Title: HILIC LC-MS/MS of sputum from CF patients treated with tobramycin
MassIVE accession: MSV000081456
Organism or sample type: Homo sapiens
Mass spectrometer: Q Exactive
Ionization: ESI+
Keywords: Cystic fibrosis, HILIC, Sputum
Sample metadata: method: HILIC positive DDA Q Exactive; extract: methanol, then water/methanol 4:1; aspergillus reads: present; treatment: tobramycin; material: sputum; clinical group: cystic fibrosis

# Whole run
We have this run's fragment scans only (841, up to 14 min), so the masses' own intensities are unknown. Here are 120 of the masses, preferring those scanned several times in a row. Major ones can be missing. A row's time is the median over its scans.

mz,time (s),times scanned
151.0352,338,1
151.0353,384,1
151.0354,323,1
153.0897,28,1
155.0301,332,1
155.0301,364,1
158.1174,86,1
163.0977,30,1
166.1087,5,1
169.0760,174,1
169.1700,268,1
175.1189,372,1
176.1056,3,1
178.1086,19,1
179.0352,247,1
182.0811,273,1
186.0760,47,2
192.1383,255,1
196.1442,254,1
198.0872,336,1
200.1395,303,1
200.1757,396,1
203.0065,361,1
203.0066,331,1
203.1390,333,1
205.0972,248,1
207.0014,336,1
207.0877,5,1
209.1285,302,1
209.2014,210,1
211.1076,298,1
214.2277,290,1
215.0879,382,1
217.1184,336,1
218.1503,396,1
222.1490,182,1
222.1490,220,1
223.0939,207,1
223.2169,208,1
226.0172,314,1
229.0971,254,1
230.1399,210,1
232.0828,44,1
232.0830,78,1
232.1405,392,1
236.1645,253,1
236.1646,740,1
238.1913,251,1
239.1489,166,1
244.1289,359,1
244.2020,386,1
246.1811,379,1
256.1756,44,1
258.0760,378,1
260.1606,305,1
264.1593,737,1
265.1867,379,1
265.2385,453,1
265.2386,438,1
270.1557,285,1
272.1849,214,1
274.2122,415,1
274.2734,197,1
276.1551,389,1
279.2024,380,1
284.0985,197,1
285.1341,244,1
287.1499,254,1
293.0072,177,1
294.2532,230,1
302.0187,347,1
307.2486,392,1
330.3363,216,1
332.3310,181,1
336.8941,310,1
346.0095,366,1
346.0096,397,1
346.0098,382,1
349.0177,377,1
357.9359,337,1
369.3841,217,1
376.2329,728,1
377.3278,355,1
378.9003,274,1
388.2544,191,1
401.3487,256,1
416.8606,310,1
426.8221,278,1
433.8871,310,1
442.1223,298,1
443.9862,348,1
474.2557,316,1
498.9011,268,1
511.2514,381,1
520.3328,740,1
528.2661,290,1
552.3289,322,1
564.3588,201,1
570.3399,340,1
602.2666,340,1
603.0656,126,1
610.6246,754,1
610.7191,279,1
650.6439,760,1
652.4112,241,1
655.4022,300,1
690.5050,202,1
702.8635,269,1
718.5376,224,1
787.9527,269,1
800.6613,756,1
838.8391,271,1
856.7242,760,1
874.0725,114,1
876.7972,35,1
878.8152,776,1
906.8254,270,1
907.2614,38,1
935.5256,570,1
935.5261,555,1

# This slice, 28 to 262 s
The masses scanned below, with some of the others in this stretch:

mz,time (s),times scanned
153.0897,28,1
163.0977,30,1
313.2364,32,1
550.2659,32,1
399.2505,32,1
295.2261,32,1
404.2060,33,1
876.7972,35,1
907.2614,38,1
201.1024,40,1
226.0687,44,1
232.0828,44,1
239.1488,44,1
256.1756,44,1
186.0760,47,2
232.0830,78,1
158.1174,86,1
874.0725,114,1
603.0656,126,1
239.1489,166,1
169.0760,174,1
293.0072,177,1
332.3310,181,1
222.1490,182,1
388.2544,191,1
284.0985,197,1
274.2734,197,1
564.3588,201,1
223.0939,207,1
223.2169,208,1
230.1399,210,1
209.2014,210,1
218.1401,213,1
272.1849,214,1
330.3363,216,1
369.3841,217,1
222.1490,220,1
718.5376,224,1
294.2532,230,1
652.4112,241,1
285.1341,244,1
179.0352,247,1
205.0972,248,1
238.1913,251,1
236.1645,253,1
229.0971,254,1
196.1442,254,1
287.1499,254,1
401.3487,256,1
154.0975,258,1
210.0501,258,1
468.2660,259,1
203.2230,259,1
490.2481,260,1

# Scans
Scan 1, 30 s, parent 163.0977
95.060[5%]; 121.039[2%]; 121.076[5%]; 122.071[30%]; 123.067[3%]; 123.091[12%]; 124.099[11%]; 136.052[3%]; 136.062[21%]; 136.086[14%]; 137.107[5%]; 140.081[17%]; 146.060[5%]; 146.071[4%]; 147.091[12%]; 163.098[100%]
Composition C8H11N4+; not identified further. This scan alone may not settle the call.
Fragment ions: 95.060: C5H7N2+; 121.076: C7H9N2+; 122.071: C6H8N3+; 123.067: C5H7N4+; 123.091: C7H11N2+; 136.086: C7H10N3+; 146.071: C8H8N3+; 163.098: C8H11N4+ (precursor)

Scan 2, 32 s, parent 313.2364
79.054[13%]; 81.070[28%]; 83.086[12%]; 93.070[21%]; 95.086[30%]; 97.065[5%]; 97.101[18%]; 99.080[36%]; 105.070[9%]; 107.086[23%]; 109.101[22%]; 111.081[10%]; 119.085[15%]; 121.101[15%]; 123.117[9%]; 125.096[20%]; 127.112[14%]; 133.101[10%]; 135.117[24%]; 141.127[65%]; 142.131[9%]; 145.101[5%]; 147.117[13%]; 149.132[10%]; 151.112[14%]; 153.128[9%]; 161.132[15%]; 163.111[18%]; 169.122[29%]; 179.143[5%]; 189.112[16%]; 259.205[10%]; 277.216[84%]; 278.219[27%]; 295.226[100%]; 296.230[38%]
Composition C18H33O4+; not identified further.
Fragment ions: 79.054: C6H7+; 81.070: C6H9+; 83.086: C6H11+; 93.070: C7H9+; 95.086: C7H11+; 97.065: C6H9O+; 97.101: C7H13+; 99.080: C6H11O+; 105.070: C8H9+; 107.086: C8H11+; 109.101: C8H13+; 111.081: C7H11O+; 119.085: C9H11+; 121.101: C9H13+; 123.117: C9H15+; 125.096: C8H13O+; 127.112: C8H15O+; 133.101: C10H13+; 135.117: C10H15+; 141.127: C9H17O+; 145.101: C11H13+; 147.117: C11H15+; 149.132: C11H17+; 151.112: C10H15O+; 153.128: C10H17O+; 161.132: C12H17+; 163.111: C11H15O+; 169.122: C10H17O2+; 179.143: C12H19O+; 189.112: C9H17O4+; 259.205: C18H27O+; 277.216: C18H29O2+; 295.226: C18H31O3+

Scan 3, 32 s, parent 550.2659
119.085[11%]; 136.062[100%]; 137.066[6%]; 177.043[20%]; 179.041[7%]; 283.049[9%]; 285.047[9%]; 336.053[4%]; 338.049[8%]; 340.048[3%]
Small ions: 136.062 C5H6N5+, 119.085 C9H11+. Commonly read as 136.062 (protonated adenine), though other structures fit.

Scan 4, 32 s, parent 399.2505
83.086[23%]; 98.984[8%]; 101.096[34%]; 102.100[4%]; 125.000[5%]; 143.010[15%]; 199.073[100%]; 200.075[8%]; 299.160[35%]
Level 2: Tri(butoxyethyl)phosphate | C18H39O7P | [M+H]+ | CCCCOCCOP(=O)(OCCOCCCC)OCCOCCCC.
Fragment ions: 83.086: C6H11+; 98.984: H4O4P+; 101.096: C6H13O+ from *CCOCCCC; 125.000: C2H6O4P+; 143.010: C2H8O5P+; 199.073: C6H16O5P+

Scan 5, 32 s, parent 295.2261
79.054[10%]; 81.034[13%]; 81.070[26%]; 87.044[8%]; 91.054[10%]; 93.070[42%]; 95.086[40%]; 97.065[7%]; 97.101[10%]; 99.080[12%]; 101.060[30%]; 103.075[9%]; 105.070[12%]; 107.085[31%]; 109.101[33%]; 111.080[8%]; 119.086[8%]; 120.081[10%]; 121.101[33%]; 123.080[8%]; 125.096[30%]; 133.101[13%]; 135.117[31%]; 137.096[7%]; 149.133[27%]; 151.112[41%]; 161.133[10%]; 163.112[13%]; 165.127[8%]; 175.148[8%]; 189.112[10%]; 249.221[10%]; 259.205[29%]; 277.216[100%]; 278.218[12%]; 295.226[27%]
Tentative: FA 18:3;O (C18H30O3, [M+H]+).
Fragment ions: 79.054: C6H7+; 81.034: C5H5O+; 81.070: C6H9+; 91.054: C7H7+; 93.070: C7H9+; 95.086: C7H11+; 97.065: C6H9O+; 97.101: C7H13+; 99.080: C6H11O+; 105.070: C8H9+; 107.085: C8H11+; 109.101: C8H13+; 111.080: C7H11O+; 119.086: C9H11+; 121.101: C9H13+; 123.080: C8H11O+; 125.096: C8H13O+; 133.101: C10H13+; 135.117: C10H15+; 137.096: C9H13O+; 149.133: C11H17+; 151.112: C10H15O+; 161.133: C12H17+; 163.112: C11H15O+; 165.127: C11H17O+; 175.148: C13H19+; 249.221: C17H29O+; 259.205: C18H27O+; 277.216: C18H29O2+; 295.226: C18H31O3+ (precursor)

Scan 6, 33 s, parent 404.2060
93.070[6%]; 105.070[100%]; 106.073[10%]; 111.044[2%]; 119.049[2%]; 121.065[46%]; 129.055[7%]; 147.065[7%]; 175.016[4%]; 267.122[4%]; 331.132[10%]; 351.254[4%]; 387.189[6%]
Likely formula C22H26O6 ([M+NH4]+, ion C22H30NO6+).
Fragment ions: 93.070: C7H9+; 105.070: C8H9+; 121.065: C8H9O+; 129.055: C6H9O3+; 147.065: C6H11O4+
Chance of each structure for C22H26O6 [M+NH4]+: 47% Cc1ccc(C2OC3COC(c4ccc(C)cc4)OC3C(C(O)CO)O2)cc1; 9% Cc1ccc(C2OCC(C(O)C(O)C3COC(c4ccc(C)cc4)O3)O2)cc1; 4% Cc1ccccc1C1OC2COC(c3ccccc3C)OC2C(C(O)CO)O1; 3% Cc1ccc(C2OCC(C3OC(c4ccc(C)cc4)OC3C(O)CO)O2)cc1; 37% other

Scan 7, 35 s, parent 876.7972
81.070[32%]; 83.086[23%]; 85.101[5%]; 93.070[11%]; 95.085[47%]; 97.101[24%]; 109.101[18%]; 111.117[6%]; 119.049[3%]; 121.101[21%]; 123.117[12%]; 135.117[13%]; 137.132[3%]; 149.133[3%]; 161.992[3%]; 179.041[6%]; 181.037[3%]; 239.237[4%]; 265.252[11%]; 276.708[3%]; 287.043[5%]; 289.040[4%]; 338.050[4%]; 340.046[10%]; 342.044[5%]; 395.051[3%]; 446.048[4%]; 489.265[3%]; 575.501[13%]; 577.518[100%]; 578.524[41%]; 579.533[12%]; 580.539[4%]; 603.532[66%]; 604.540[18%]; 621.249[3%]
Level 3: TG 52:2 | C55H102O6 | [M+NH4]+.
Fragment ions: 81.070: C6H9+; 83.086: C6H11+; 85.101: C6H13+; 93.070: C7H9+; 95.085: C7H11+; 97.101: C7H13+; 109.101: C8H13+; 111.117: C8H15+; 121.101: C9H13+; 123.117: C9H15+; 135.117: C10H15+; 265.252: C18H33O+; 577.518: C37H69O4+; 579.533: C37H71O4+; 603.532: C39H71O4+

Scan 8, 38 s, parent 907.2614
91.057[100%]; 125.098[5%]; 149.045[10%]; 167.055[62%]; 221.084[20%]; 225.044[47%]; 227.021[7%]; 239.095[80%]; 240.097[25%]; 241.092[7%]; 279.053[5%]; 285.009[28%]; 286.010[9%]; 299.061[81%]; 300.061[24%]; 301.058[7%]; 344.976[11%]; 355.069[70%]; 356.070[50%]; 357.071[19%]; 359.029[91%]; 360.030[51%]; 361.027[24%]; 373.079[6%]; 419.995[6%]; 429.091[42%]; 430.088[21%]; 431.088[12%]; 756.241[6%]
Likely siloxane background ion.

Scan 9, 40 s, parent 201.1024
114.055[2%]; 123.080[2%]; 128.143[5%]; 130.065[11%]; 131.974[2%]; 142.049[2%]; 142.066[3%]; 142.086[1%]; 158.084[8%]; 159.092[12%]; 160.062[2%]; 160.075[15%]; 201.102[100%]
Composition C12H13N2O+; not identified further.
Fragment ions: 123.080: C8H11O+; 130.065: C9H8N+; 142.066: C10H8N+; 158.084: C10H10N2+•; 159.092: C10H11N2+; 160.075: C10H10NO+; 201.102: C12H13N2O+ (precursor)

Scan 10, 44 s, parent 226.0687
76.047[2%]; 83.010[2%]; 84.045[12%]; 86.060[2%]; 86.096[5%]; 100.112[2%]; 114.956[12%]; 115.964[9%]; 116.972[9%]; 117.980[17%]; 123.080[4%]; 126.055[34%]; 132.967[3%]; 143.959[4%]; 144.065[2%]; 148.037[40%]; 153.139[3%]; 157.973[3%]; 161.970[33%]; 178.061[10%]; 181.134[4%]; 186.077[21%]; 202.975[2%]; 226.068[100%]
Composition C8H13NNaO5+; not identified further. This ion alone may not settle the call.
Fragment ions: 83.010: C2H4NaO2+; 84.045: C4H6NO+; 86.060: C4H8NO+; 86.096: C5H12N+; 123.080: C8H11O+; 126.055: C6H8NO2+; 144.065: C6H10NO3+; 148.037: C6H7NNaO2+; 186.077: C8H12NO4+; 226.068: C8H13NNaO5+ (precursor)

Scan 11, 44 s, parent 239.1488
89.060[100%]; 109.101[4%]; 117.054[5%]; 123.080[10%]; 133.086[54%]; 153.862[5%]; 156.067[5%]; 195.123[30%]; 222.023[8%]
Composition C10H23O6+; not identified further. Likely class: Organooxygen compounds.
Fragment ions: 89.060: C4H9O2+; 109.101: C8H13+; 117.054: C5H9O3+; 123.080: C8H11O+; 133.086: C6H13O3+; 195.123: C8H19O5+

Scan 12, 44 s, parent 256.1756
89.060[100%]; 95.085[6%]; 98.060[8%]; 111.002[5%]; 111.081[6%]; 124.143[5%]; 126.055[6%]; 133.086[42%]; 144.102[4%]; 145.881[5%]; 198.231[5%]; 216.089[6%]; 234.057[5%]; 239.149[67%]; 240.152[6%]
[M+NH4]+ of C10H22O6; best candidate, uncertain: pentaethylene glycol, OCCOCCOCCOCCOCCO.
Fragment ions: 89.060: C4H9O2+; 95.085: C7H11+; 111.081: C7H11O+; 133.086: C6H13O3+; 239.149: C10H23O6+
Chance of each structure for C10H22O6 [M+NH4]+: 50% pentaethylene glycol, OCCOCCOCCOCCOCCO; 50% other

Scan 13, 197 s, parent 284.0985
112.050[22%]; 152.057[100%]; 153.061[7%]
Likely formula C10H13N5O5 ([M+H]+, ion C10H14N5O5+).
Fragment ions: 112.050: C4H6N3O+; 152.057: C5H6N5O+
Chance of each structure for C10H13N5O5 [M+H]+: 34% Guanosine, Nc1nc2c(ncn2C2OC(CO)C(O)C2O)c(=O)[nH]1; 6% Crotonoside, Nc1nc(O)nc2c1ncn2C1OC(CO)C(O)C1O; 60% other

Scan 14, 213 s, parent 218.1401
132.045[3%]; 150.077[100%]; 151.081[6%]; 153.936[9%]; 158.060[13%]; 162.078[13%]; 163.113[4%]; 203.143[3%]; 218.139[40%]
Tentative composition C11H16N5+. This spectrum alone may not be enough to confirm it.
Fragment ions: 150.077: C6H8N5+; 162.078: C7H8N5+; 218.139: C11H16N5+ (precursor)
Chance of each structure for C11H15N5 [M+H]+: 19% 9-methyl-N-(3-methylbut-2-enyl)purin-6-amine, CC(C)=CCNc1ncnc2c1ncn2C; 8% N-methyl-N-(3-methylbut-2-enyl)-7H-purin-6-amine, CC(C)=CCN(C)c1ncnc2nc[nH]c12; 6% CC(C)=CCNc1ncnc2c1cnn2C; 5% 7-methyl-N-(3-methylbut-2-enyl)purin-6-amine, CC(C)=CCNc1ncnc2ncn(C)c12; 62% other

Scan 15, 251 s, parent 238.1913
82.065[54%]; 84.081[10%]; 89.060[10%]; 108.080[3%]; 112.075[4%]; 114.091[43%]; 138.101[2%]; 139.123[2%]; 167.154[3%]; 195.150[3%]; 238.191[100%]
Tentative composition C13H24N3O+.
Fragment ions: 82.065: C5H8N+; 84.081: C5H10N+; 108.080: C7H10N+; 112.075: C6H10NO+; 114.091: C6H12NO+; 167.154: C10H19N2+; 195.150: C11H19N2O+; 238.191: C13H24N3O+ (precursor)
Chance of each structure for C13H23N3O [M+H]+: 13% CC(=O)NCCCCNCCCn1cccc1 (in silico); 7% N-cyclohexyl-N'-(2-(4-morpholinyl)ethyl)carbodiimide, C(=NCCN1CCOCC1)=NC1CCCCC1; 80% other

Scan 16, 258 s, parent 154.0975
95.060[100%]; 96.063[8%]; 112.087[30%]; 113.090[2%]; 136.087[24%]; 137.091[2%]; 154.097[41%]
Likely N-Acetylhistamine, CC(=O)NCCc1c[nH]cn1 (C7H11N3O, [M+H]+).
Fragment ions: 95.060: C5H7N2+ from *CCc1c[nH]cn1; 112.087: C5H10N3+; 136.087: C7H10N3+; 154.097: C7H12N3O+ (precursor)
Chance of each structure for C7H11N3O [M+H]+: 88% N-Acetylhistamine, CC(=O)NCCc1c[nH]cn1; 12% other

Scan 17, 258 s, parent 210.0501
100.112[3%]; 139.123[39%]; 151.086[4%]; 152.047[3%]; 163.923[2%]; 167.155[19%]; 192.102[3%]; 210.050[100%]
Unknown.

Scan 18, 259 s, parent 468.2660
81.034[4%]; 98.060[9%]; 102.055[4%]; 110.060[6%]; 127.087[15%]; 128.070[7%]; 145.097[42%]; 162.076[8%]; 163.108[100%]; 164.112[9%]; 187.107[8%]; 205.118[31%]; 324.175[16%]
Likely Tobramycin, NCC1OC(OC2C(N)CC(N)C(OC3OC(CO)C(O)C(N)C3O)C2O)C(N)CC1O (C18H37N5O9, [M+H]+).
Fragment ions: 98.060: C5H8NO+; 110.060: C6H8NO+; 127.087: C6H11N2O+; 128.070: C6H10NO2+; 145.097: C6H13N2O2+ from *C1OC(CN)C(O)CC1N; 163.108: C6H15N2O3+ from *OC1OC(CN)C(O)CC1N; 187.107: C8H15N2O3+; 205.118: C8H17N2O4+; 324.175: C12H26N3O7+ from *OC1C(N)CC(N)C(OC2OC(CO)C(O)C(N)C2O)C1O
Chance of each structure for C18H37N5O9 [M+H]+: 89% Tobramycin, NCC1OC(OC2C(N)CC(N)C(OC3OC(CO)C(O)C(N)C3O)C2O)C(N)CC1O; 11% other

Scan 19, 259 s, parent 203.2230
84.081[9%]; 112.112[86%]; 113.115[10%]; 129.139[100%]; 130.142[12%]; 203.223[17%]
[M+H]+ of C10H26N4: Spermine, NCCCNCCCCNCCCN, or an isomer much like it.

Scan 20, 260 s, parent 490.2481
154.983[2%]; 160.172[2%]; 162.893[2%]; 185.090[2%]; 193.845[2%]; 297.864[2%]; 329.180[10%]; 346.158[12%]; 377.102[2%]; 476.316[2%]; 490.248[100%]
Likely Tobramycin, NCC1OC(OC2C(N)CC(N)C(OC3OC(CO)C(O)C(N)C3O)C2O)C(N)CC1O (C18H37N5O9, [M+Na]+).
Fragment ions: 185.090: C6H14N2NaO3+; 346.158: C12H25N3NaO7+; 490.248: C18H37N5NaO9+ (precursor)
Chance of each structure for C18H37N5O9 [M+Na]+: 82% Tobramycin, NCC1OC(OC2C(N)CC(N)C(OC3OC(CO)C(O)C(N)C3O)C2O)C(N)CC1O; 18% other

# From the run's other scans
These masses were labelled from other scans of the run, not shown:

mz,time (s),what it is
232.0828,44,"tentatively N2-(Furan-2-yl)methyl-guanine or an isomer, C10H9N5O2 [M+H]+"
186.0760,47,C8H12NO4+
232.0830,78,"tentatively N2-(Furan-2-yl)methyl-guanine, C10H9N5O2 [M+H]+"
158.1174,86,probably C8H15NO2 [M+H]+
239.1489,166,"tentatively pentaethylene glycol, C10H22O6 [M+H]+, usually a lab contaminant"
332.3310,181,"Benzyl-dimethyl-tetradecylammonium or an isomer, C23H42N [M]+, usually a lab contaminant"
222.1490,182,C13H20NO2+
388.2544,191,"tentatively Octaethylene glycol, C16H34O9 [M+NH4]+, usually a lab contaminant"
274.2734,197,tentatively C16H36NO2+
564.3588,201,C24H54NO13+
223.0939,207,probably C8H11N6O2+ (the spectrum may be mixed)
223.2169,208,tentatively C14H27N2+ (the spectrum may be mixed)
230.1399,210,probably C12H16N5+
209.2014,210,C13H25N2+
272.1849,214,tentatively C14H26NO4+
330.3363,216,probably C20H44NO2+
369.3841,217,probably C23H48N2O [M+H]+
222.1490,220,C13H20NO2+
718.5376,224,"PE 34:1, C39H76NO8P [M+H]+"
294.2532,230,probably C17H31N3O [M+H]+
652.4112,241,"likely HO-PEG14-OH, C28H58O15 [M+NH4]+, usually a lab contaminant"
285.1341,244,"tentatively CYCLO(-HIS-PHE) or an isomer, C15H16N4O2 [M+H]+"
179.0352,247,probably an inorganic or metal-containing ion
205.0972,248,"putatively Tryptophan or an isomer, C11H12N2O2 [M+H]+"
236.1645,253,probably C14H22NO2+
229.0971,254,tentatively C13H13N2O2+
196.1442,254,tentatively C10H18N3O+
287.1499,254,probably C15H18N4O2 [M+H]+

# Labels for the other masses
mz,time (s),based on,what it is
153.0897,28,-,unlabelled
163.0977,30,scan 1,probably C8H11N4+
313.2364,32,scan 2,C18H33O4+
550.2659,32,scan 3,unlabelled
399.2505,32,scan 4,"putatively Tri(butoxyethyl)phosphate, C18H39O7P [M+H]+, usually a lab contaminant"
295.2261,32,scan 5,"tentatively FA 18:3;O or an isomer, C18H30O3 [M+H]+"
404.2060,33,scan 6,probably C22H26O6 [M+NH4]+
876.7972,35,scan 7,"TG 52:2, C55H102O6 [M+NH4]+"
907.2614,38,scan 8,probably a siloxane background ion
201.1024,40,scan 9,C12H13N2O+
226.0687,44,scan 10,probably C8H13NNaO5+
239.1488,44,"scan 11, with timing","probably [M+H]+ of the molecule that gives 256.1756 (tentatively pentaethylene glycol), usually a lab contaminant"
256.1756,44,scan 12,"tentatively pentaethylene glycol, C10H22O6 [M+NH4]+, usually a lab contaminant"
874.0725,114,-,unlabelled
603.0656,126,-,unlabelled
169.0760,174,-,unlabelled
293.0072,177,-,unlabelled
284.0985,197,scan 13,probably C10H13N5O5 [M+H]+
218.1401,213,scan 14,tentatively C11H16N5+
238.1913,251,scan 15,tentatively C13H24N3O+
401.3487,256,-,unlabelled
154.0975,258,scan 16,"likely N-Acetylhistamine, C7H11N3O [M+H]+"
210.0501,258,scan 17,unlabelled
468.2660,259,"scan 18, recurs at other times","likely Tobramycin, C18H37N5O9 [M+H]+ (perhaps background, or a peak's tail)"
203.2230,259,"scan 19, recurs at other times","likely Spermine or an isomer, C10H26N4 [M+H]+ (perhaps background, or a peak's tail)"
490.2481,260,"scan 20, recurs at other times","likely Tobramycin, C18H37N5O9 [M+Na]+ (perhaps background, or a peak's tail)"

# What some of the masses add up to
- At 44 s, 2 masses probably come from one molecule, tentatively pentaethylene glycol (C10H22O6), usually a lab contaminant: 256.1756 [M+NH4]+ and 239.1488 [M+H]+.